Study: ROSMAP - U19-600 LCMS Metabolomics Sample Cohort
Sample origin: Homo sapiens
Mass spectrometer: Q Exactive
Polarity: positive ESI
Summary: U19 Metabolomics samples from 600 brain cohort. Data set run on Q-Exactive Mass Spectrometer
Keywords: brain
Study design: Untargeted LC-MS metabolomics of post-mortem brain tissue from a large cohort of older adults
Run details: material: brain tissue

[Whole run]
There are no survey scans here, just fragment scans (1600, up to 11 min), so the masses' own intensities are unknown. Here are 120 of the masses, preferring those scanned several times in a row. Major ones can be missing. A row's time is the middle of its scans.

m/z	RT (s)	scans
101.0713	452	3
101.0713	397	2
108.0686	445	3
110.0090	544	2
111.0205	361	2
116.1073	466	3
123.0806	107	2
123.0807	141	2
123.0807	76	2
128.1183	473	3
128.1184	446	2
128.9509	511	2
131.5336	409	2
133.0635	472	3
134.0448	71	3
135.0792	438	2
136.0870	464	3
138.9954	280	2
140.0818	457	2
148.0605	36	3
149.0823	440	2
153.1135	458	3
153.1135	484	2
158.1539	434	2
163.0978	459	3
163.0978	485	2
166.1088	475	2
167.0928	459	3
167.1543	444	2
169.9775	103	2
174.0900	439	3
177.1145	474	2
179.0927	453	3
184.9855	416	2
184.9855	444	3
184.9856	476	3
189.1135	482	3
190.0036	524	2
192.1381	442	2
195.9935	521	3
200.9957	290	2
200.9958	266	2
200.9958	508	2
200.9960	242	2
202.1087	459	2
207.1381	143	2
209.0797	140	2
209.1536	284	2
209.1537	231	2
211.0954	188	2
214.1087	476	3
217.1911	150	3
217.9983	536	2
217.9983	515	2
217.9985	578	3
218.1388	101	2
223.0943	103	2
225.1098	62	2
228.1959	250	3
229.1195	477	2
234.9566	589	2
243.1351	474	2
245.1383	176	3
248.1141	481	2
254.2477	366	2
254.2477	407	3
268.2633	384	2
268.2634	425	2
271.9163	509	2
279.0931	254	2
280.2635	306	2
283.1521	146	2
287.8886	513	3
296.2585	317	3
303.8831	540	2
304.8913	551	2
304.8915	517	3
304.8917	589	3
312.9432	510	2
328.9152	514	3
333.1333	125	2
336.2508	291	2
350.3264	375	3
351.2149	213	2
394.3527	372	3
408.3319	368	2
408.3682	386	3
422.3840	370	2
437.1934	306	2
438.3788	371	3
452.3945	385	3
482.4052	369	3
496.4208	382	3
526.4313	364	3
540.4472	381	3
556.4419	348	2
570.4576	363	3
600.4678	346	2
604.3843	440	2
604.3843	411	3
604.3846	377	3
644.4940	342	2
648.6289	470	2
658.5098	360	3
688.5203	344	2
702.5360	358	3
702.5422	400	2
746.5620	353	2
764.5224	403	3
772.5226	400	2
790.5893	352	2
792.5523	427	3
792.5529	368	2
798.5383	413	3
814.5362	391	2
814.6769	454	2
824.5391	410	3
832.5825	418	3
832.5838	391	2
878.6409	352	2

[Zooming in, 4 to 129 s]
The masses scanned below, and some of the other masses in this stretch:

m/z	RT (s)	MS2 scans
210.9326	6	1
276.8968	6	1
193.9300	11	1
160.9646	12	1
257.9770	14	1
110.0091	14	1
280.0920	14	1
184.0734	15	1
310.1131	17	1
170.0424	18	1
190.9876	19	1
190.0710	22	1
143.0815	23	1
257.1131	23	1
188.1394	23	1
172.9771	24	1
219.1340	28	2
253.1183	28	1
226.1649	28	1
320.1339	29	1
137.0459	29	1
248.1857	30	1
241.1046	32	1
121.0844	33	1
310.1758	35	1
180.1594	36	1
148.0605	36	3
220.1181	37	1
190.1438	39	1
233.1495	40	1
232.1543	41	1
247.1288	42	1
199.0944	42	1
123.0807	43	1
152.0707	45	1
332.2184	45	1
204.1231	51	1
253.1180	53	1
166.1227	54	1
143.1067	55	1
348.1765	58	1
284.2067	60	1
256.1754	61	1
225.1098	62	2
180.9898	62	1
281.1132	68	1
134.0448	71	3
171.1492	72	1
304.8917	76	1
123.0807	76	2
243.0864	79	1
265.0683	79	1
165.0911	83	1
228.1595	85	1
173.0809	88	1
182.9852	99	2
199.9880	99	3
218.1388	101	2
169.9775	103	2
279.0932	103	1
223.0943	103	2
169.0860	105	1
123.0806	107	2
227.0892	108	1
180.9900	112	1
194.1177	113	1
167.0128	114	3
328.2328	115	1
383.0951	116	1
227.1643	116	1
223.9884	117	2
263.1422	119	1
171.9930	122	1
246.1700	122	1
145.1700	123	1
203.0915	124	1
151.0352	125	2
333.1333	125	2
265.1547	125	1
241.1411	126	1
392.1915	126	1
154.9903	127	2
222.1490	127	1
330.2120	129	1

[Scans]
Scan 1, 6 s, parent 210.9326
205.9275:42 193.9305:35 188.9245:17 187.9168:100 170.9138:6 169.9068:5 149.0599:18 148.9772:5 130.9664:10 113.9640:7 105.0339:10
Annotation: Likely inorganic or metal-containing ion. Estimated probability 0.80.

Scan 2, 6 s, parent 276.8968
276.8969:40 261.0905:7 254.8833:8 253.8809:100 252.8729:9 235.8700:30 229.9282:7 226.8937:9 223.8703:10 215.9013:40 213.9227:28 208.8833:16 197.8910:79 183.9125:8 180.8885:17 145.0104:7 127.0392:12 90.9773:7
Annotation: Likely inorganic or metal-containing ion. Estimated probability 0.80.

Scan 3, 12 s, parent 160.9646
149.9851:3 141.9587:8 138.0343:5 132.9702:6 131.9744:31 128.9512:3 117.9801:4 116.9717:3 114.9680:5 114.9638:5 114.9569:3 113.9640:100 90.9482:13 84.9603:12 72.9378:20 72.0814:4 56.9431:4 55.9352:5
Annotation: Likely inorganic or metal-containing ion. Estimated probability 0.80.

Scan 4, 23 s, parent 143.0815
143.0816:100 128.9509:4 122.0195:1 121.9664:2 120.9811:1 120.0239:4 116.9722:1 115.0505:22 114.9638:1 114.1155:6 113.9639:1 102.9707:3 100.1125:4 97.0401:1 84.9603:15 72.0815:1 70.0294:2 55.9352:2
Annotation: Likely formula C6H10N2O2 ([M+H]+, ion C6H11N2O2+).

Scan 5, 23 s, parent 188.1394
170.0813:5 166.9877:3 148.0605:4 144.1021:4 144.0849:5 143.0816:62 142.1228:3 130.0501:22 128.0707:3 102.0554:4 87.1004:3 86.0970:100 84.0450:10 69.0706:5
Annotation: Tentative composition C8H18N3O2+. Estimated probability 0.53.
Peak formulas, by exact mass:
- m/z 69.0706 C5H9+
- m/z 84.0450 C4H6NO+
- m/z 86.0970 C5H12N+
- m/z 143.0816 C6H11N2O2+ loss of C2H7N
- m/z 144.1021 C7H14NO2+ loss of CH4N2

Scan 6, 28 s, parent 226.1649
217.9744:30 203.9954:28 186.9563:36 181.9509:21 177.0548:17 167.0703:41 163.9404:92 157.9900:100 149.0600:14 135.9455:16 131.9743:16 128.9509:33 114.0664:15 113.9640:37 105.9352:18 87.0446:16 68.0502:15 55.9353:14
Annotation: By mass alone: 114.0664 C4H8N3O+. No formula scored well. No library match.

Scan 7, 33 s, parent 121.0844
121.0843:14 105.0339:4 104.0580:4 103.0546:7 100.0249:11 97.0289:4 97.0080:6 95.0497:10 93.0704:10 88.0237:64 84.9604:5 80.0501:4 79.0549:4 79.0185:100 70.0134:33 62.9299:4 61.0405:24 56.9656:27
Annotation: No formula scored well. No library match.

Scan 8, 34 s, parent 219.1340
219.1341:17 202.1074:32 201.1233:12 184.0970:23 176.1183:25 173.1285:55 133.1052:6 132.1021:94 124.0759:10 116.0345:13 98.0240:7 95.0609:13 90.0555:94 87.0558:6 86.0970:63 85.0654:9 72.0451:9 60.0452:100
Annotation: [M+H]+ of C9H18N2O4; a weak lead is Serylleucine, CC(C)CC(NC(=O)C(N)CO)C(=O)O or something close to it. Estimated probability 0.64. Class: Carboxylic acids and derivatives.
Chance of each structure for C9H18N2O4 [M+H]+:
- Serylleucine, CC(C)CC(NC(=O)C(N)CO)C(=O)O: 0.20
- Ser-Ile, CCC(C)C(NC(=O)C(N)CO)C(=O)O: 0.19
- not listed: 0.61
Peak formulas, by exact mass:
- m/z 60.0452 C2H6NO+
- m/z 72.0451 C3H6NO+
- m/z 85.0654 C5H9O+
- m/z 86.0970 C5H12N+
- m/z 87.0558 C3H7N2O+
- m/z 90.0555 C3H8NO2+
- m/z 95.0609 C5H7N2+
- m/z 98.0240 C4H4NO2+
- m/z 116.0345 C4H6NO3+
- m/z 124.0759 C7H10NO+
- m/z 132.1021 C6H14NO2+ loss of C3H5NO2
- m/z 173.1285 C8H17N2O2+ loss of CH2O2
- m/z 184.0970 C9H14NO3+ loss of H2O + NH3
- m/z 201.1233 C9H17N2O3+ loss of H2O
- m/z 202.1074 C9H16NO4+ loss of NH3
- m/z 219.1341 C9H19N2O4+ (precursor)

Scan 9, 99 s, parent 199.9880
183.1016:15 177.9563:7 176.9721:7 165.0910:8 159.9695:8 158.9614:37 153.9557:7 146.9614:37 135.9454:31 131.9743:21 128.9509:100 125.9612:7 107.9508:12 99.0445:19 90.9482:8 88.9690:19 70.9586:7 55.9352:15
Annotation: Likely inorganic or metal-containing ion. Estimated probability 0.80.

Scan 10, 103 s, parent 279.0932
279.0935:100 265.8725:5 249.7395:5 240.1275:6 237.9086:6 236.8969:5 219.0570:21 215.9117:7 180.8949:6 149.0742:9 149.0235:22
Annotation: Tentative composition C18H16OP+. This scan alone may not settle the call.

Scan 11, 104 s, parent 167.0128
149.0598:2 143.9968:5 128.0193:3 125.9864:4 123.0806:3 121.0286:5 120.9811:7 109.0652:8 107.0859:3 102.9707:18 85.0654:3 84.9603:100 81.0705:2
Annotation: Likely inorganic or metal-containing ion. Estimated probability 0.80.

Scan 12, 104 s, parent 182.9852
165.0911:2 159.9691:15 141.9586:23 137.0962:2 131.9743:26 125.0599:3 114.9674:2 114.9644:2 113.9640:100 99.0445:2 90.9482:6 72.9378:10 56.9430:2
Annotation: Likely inorganic or metal-containing ion. Estimated probability 0.80.

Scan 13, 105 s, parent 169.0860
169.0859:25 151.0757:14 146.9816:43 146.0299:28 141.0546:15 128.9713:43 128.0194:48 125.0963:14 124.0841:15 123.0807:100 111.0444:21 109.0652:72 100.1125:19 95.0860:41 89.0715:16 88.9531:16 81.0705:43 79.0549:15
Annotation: Likely formula C9H12O3 ([M+H]+, ion C9H13O3+). Estimated probability 0.87.
Peak formulas, by exact mass:
- m/z 79.0549 C6H7+ loss of C3H6O3
- m/z 81.0705 C6H9+ loss of C3H4O3
- m/z 95.0860 C7H11+ loss of C2H2O3
- m/z 109.0652 C7H9O+ loss of C2H4O2
- m/z 111.0444 C6H7O2+ loss of C3H6O
- m/z 123.0807 C8H11O+ loss of CH2O2
- m/z 125.0963 C8H13O+ loss of CO2
- m/z 141.0546 C7H9O3+ loss of C2H4
- m/z 151.0757 C9H11O2+ loss of H2O
- m/z 169.0859 C9H13O3+ (precursor)

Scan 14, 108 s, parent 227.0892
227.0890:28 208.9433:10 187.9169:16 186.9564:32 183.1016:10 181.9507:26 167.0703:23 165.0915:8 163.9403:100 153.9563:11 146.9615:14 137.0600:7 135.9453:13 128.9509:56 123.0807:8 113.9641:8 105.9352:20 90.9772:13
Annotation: The ion is C9H16NaO5+. Another ion of the same compound would help confirm this. Much of the strong signal is not assigned to this ion.

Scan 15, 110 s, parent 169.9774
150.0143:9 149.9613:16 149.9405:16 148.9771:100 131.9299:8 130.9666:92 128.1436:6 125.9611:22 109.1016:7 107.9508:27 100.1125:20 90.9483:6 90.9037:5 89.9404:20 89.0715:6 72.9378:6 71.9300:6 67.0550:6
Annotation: Likely inorganic or metal-containing ion. Estimated probability 0.80.

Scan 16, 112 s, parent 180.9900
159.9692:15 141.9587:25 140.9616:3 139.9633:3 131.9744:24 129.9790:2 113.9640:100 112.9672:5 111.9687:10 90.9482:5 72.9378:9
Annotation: Likely inorganic or metal-containing ion. Estimated probability 0.80.

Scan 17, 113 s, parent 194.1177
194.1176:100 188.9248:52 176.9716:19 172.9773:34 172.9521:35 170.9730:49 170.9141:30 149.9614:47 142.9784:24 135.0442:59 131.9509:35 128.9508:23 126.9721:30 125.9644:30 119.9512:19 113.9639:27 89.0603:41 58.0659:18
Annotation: Tentative composition C11H16NO2+. Much of the strong signal is not assigned to this ion.

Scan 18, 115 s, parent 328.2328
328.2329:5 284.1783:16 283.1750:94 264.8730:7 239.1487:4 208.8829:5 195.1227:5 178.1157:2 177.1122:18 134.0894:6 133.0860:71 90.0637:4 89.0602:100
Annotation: Tentatively CCOCCOCCOCCOCCOCCOCCO (C14H30O7, [M+NH4]+). Estimated probability 0.62. Class: Organooxygen compounds.
Chance of each structure for C14H30O7 [M+NH4]+:
- CCOCCOCCOCCOCCOCCOCCO: 0.62
- not listed: 0.38
Peak formulas, by exact mass:
- m/z 89.0602 C4H9O2+
- m/z 133.0860 C6H13O3+
- m/z 177.1122 C8H17O4+
- m/z 195.1227 C8H19O5+
- m/z 239.1487 C10H23O6+ loss of C4H11NO
- m/z 283.1750 C12H27O7+ loss of C2H7N
- m/z 328.2329 C14H34NO7+ (precursor)

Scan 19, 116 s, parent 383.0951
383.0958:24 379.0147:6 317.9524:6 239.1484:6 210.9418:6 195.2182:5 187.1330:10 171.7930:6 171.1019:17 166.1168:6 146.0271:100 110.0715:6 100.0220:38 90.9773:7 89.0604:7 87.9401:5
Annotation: By mass alone: 171.1019 C9H15O3+, 110.0715 C5H8N3+, 89.0604 C4H9O2+. No formula scored well. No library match.

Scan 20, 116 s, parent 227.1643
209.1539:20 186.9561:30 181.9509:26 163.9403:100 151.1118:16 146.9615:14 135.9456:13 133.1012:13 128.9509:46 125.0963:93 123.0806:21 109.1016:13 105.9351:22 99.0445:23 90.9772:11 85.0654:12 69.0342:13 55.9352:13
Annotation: Likely formula C13H22O3 ([M+H]+, ion C13H23O3+). Much of the strong signal is not assigned to this ion.

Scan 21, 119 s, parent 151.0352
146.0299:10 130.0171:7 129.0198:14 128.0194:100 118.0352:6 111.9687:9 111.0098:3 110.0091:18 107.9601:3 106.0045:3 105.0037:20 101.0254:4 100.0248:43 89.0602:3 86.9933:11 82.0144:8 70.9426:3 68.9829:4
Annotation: Probably not a sample metabolite as such: magnesium adduct ion, MgC5H7N2O2+. Estimated probability 0.79.

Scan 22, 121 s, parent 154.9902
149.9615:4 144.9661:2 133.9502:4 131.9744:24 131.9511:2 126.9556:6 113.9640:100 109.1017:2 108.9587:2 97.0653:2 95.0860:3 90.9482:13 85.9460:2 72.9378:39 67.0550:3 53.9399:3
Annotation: Likely inorganic or metal-containing ion. Estimated probability 0.80.

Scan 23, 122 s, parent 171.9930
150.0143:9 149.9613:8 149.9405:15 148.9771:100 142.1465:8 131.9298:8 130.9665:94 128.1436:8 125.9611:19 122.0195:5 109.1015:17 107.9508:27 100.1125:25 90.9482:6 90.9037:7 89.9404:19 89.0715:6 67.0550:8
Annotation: Likely inorganic or metal-containing ion. Estimated probability 0.80.

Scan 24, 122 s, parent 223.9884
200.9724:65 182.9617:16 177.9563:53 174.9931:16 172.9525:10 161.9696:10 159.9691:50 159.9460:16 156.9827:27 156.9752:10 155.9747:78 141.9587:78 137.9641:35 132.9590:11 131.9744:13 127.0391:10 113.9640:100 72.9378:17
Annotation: Likely inorganic or metal-containing ion. Estimated probability 0.80.

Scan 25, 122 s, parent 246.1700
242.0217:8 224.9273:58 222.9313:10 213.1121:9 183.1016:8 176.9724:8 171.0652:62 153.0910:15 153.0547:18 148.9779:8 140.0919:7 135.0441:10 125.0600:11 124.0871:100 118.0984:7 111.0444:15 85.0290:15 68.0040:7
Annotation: Tentative composition C12H24NO4+.

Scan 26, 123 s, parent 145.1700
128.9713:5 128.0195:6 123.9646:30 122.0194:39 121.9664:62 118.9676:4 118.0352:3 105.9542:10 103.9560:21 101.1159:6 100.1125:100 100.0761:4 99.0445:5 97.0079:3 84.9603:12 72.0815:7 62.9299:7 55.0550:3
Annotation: Likely formula C8H20N2 ([M+H]+, ion C8H21N2+). Much of the strong signal is not assigned to this ion.

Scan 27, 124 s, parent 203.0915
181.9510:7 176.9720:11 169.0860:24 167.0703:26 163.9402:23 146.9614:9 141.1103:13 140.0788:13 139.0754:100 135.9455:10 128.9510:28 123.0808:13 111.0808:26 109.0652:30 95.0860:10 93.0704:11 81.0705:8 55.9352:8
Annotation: Likely formula C9H14O5 ([M+H]+, ion C9H15O5+). Estimated probability 0.87.
Peak formulas, by exact mass:
- m/z 81.0705 C6H9+
- m/z 93.0704 C7H9+
- m/z 95.0860 C7H11+
- m/z 109.0652 C7H9O+ loss of C2H6O4
- m/z 111.0808 C7H11O+ loss of C2H4O4
- m/z 123.0808 C8H11O+ loss of CH4O4
- m/z 139.0754 C8H11O2+ loss of CH2O2 + H2O
- m/z 167.0703 C9H11O3+ loss of 2 H2O

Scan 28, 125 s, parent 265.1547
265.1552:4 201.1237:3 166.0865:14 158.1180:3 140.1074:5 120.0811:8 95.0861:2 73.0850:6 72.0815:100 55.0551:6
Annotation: Likely Valylphenylalanine, CC(C)C(N)C(=O)NC(Cc1ccccc1)C(=O)O or a close isomer (C14H20N2O3, [M+H]+). Estimated probability 0.76. Class: Carboxylic acids and derivatives.
Peak formulas, by exact mass:
- m/z 55.0551 C4H7+
- m/z 72.0815 C4H10N+
- m/z 120.0811 C8H10N+
- m/z 140.1074 C8H14NO+
- m/z 166.0865 C9H12NO2+ loss of C5H9NO
- m/z 265.1552 C14H21N2O3+ (precursor)

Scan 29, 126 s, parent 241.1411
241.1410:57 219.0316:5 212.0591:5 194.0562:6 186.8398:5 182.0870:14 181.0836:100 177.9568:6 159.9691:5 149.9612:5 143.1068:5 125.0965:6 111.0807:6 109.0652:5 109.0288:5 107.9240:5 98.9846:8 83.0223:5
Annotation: Tentative composition C11H22NaO4+. Estimated probability 0.82.
Chance of each structure for C11H22O4 [M+Na]+:
- 4-methoxy-2,4-dimethyl-6-propan-2-yloxyoxan-3-ol, COC1(C)CC(OC(C)C)OC(C)C1O: 0.05
- 2-(hydroxymethyl)-4,5-dimethyl-6-propan-2-yloxyoxan-3-ol, CC(C)OC1OC(CO)C(O)C(C)C1C: 0.05
- not listed: 0.90
Peak formulas, by exact mass:
- m/z 109.0652 C7H9O+
- m/z 111.0807 C7H11O+
- m/z 125.0965 C8H13O+
- m/z 143.1068 C8H15O2+ loss of C3H7NaO2
- m/z 181.0836 C8H14NaO3+ loss of C3H8O
- m/z 241.1410 C11H22NaO4+ (precursor)

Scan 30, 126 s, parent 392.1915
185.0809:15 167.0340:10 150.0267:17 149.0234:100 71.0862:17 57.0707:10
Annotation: Tentative composition C17H30NO9+. Estimated probability 0.60.
Peak formulas, by exact mass:
- m/z 57.0707 C4H9+
- m/z 71.0862 C5H11+
- m/z 149.0234 C8H5O3+
- m/z 167.0340 C8H7O4+
- m/z 185.0809 C9H13O4+

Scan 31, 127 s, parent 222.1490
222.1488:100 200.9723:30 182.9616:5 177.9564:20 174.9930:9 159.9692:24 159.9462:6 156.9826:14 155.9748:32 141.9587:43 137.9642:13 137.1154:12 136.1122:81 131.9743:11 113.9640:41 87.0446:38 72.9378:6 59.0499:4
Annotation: Tentative composition C13H20NO2+. Much of the strong signal is not assigned to this ion.

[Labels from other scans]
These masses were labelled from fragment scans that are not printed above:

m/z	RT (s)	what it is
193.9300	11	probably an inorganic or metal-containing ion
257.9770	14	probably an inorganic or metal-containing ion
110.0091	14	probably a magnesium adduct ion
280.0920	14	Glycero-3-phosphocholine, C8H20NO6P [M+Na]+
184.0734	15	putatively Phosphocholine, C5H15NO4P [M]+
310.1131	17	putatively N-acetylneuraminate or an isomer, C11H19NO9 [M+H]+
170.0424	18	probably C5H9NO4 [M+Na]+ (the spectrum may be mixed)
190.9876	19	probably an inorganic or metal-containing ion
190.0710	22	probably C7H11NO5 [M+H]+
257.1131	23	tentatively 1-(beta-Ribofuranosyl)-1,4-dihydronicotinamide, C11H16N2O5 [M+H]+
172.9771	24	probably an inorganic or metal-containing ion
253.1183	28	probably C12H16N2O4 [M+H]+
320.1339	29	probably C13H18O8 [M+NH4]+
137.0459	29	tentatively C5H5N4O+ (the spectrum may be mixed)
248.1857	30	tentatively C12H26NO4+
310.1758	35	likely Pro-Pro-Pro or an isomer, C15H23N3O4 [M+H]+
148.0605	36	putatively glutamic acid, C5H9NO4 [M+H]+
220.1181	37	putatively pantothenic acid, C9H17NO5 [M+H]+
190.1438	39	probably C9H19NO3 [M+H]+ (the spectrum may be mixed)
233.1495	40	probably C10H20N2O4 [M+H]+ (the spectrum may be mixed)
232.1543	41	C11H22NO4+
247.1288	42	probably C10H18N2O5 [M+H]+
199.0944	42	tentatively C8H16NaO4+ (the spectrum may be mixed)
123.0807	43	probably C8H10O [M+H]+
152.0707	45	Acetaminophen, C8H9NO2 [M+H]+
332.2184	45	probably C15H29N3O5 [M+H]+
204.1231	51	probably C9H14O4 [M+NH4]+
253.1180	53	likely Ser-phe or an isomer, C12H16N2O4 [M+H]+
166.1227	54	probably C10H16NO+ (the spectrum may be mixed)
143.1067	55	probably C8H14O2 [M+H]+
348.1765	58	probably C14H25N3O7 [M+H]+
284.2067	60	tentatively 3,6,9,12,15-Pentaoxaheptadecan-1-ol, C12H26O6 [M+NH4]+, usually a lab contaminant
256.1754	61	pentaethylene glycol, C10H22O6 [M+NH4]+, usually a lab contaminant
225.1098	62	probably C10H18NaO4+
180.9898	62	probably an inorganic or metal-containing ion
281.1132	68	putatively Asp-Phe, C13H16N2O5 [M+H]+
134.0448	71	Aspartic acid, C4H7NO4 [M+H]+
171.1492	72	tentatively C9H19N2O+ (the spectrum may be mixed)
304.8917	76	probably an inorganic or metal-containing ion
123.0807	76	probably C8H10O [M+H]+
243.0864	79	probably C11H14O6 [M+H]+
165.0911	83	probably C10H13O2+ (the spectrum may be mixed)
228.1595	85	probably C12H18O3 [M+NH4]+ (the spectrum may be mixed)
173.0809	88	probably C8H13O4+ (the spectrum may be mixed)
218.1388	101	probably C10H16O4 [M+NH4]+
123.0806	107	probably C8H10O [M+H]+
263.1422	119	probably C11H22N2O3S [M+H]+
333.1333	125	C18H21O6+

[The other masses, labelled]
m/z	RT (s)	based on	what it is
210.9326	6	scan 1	probably an inorganic or metal-containing ion
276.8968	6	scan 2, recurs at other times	probably an inorganic or metal-containing ion (perhaps background, or a peak's tail)
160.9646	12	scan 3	probably an inorganic or metal-containing ion
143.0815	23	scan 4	probably C6H10N2O2 [M+H]+
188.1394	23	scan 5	tentatively C8H18N3O2+
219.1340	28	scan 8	tentatively Serylleucine or an isomer, C9H18N2O4 [M+H]+
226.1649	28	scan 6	unknown
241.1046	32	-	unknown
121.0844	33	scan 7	unknown
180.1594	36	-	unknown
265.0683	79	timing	probably [M+Na]+ of the molecule that gives 243.0864 (C11H14O6)
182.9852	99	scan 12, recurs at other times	probably an inorganic or metal-containing ion (perhaps background, or a peak's tail)
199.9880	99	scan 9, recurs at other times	probably an inorganic or metal-containing ion (perhaps background, or a peak's tail)
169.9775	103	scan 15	probably an inorganic or metal-containing ion
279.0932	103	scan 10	tentatively C18H16OP+
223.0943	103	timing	probably [M+Na]+ of the molecule that gives 218.1388 (C10H16O4)
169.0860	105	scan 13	probably C9H12O3 [M+H]+
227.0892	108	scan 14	probably C9H16NaO5+ (the spectrum may be mixed)
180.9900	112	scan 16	probably an inorganic or metal-containing ion
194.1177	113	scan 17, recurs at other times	tentatively C11H16NO2+ (the spectrum may be mixed) (perhaps background, or a peak's tail)
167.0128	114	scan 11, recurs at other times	probably an inorganic or metal-containing ion (perhaps background, or a peak's tail)
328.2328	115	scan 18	tentatively CCOCCOCCOCCOCCOCCOCCO, C14H30O7 [M+NH4]+, usually a lab contaminant
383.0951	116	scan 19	unknown
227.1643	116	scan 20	probably C13H22O3 [M+H]+ (the spectrum may be mixed)
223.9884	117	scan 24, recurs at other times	probably an inorganic or metal-containing ion (perhaps background, or a peak's tail)
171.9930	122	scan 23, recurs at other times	probably an inorganic or metal-containing ion (perhaps background, or a peak's tail)
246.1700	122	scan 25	tentatively C12H24NO4+
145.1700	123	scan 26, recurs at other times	probably C8H20N2 [M+H]+ (the spectrum may be mixed) (perhaps background, or a peak's tail)
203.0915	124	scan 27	probably C9H14O5 [M+H]+
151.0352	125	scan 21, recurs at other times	probably a magnesium adduct ion (perhaps background, or a peak's tail)
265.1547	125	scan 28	likely Valylphenylalanine or an isomer, C14H20N2O3 [M+H]+
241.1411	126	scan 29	tentatively C11H22NaO4+
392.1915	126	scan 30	tentatively C17H30NO9+
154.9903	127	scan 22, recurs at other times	probably an inorganic or metal-containing ion (perhaps background, or a peak's tail)
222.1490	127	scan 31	tentatively C13H20NO2+ (the spectrum may be mixed)
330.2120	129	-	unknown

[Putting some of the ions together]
- At 79 s, 2 masses probably come from one molecule, C11H14O6: 243.0864 [M+H]+ and 265.0683 [M+Na]+.
- At 101 s, 2 masses probably come from one molecule, C10H16O4: 218.1388 [M+NH4]+ and 223.0943 [M+Na]+.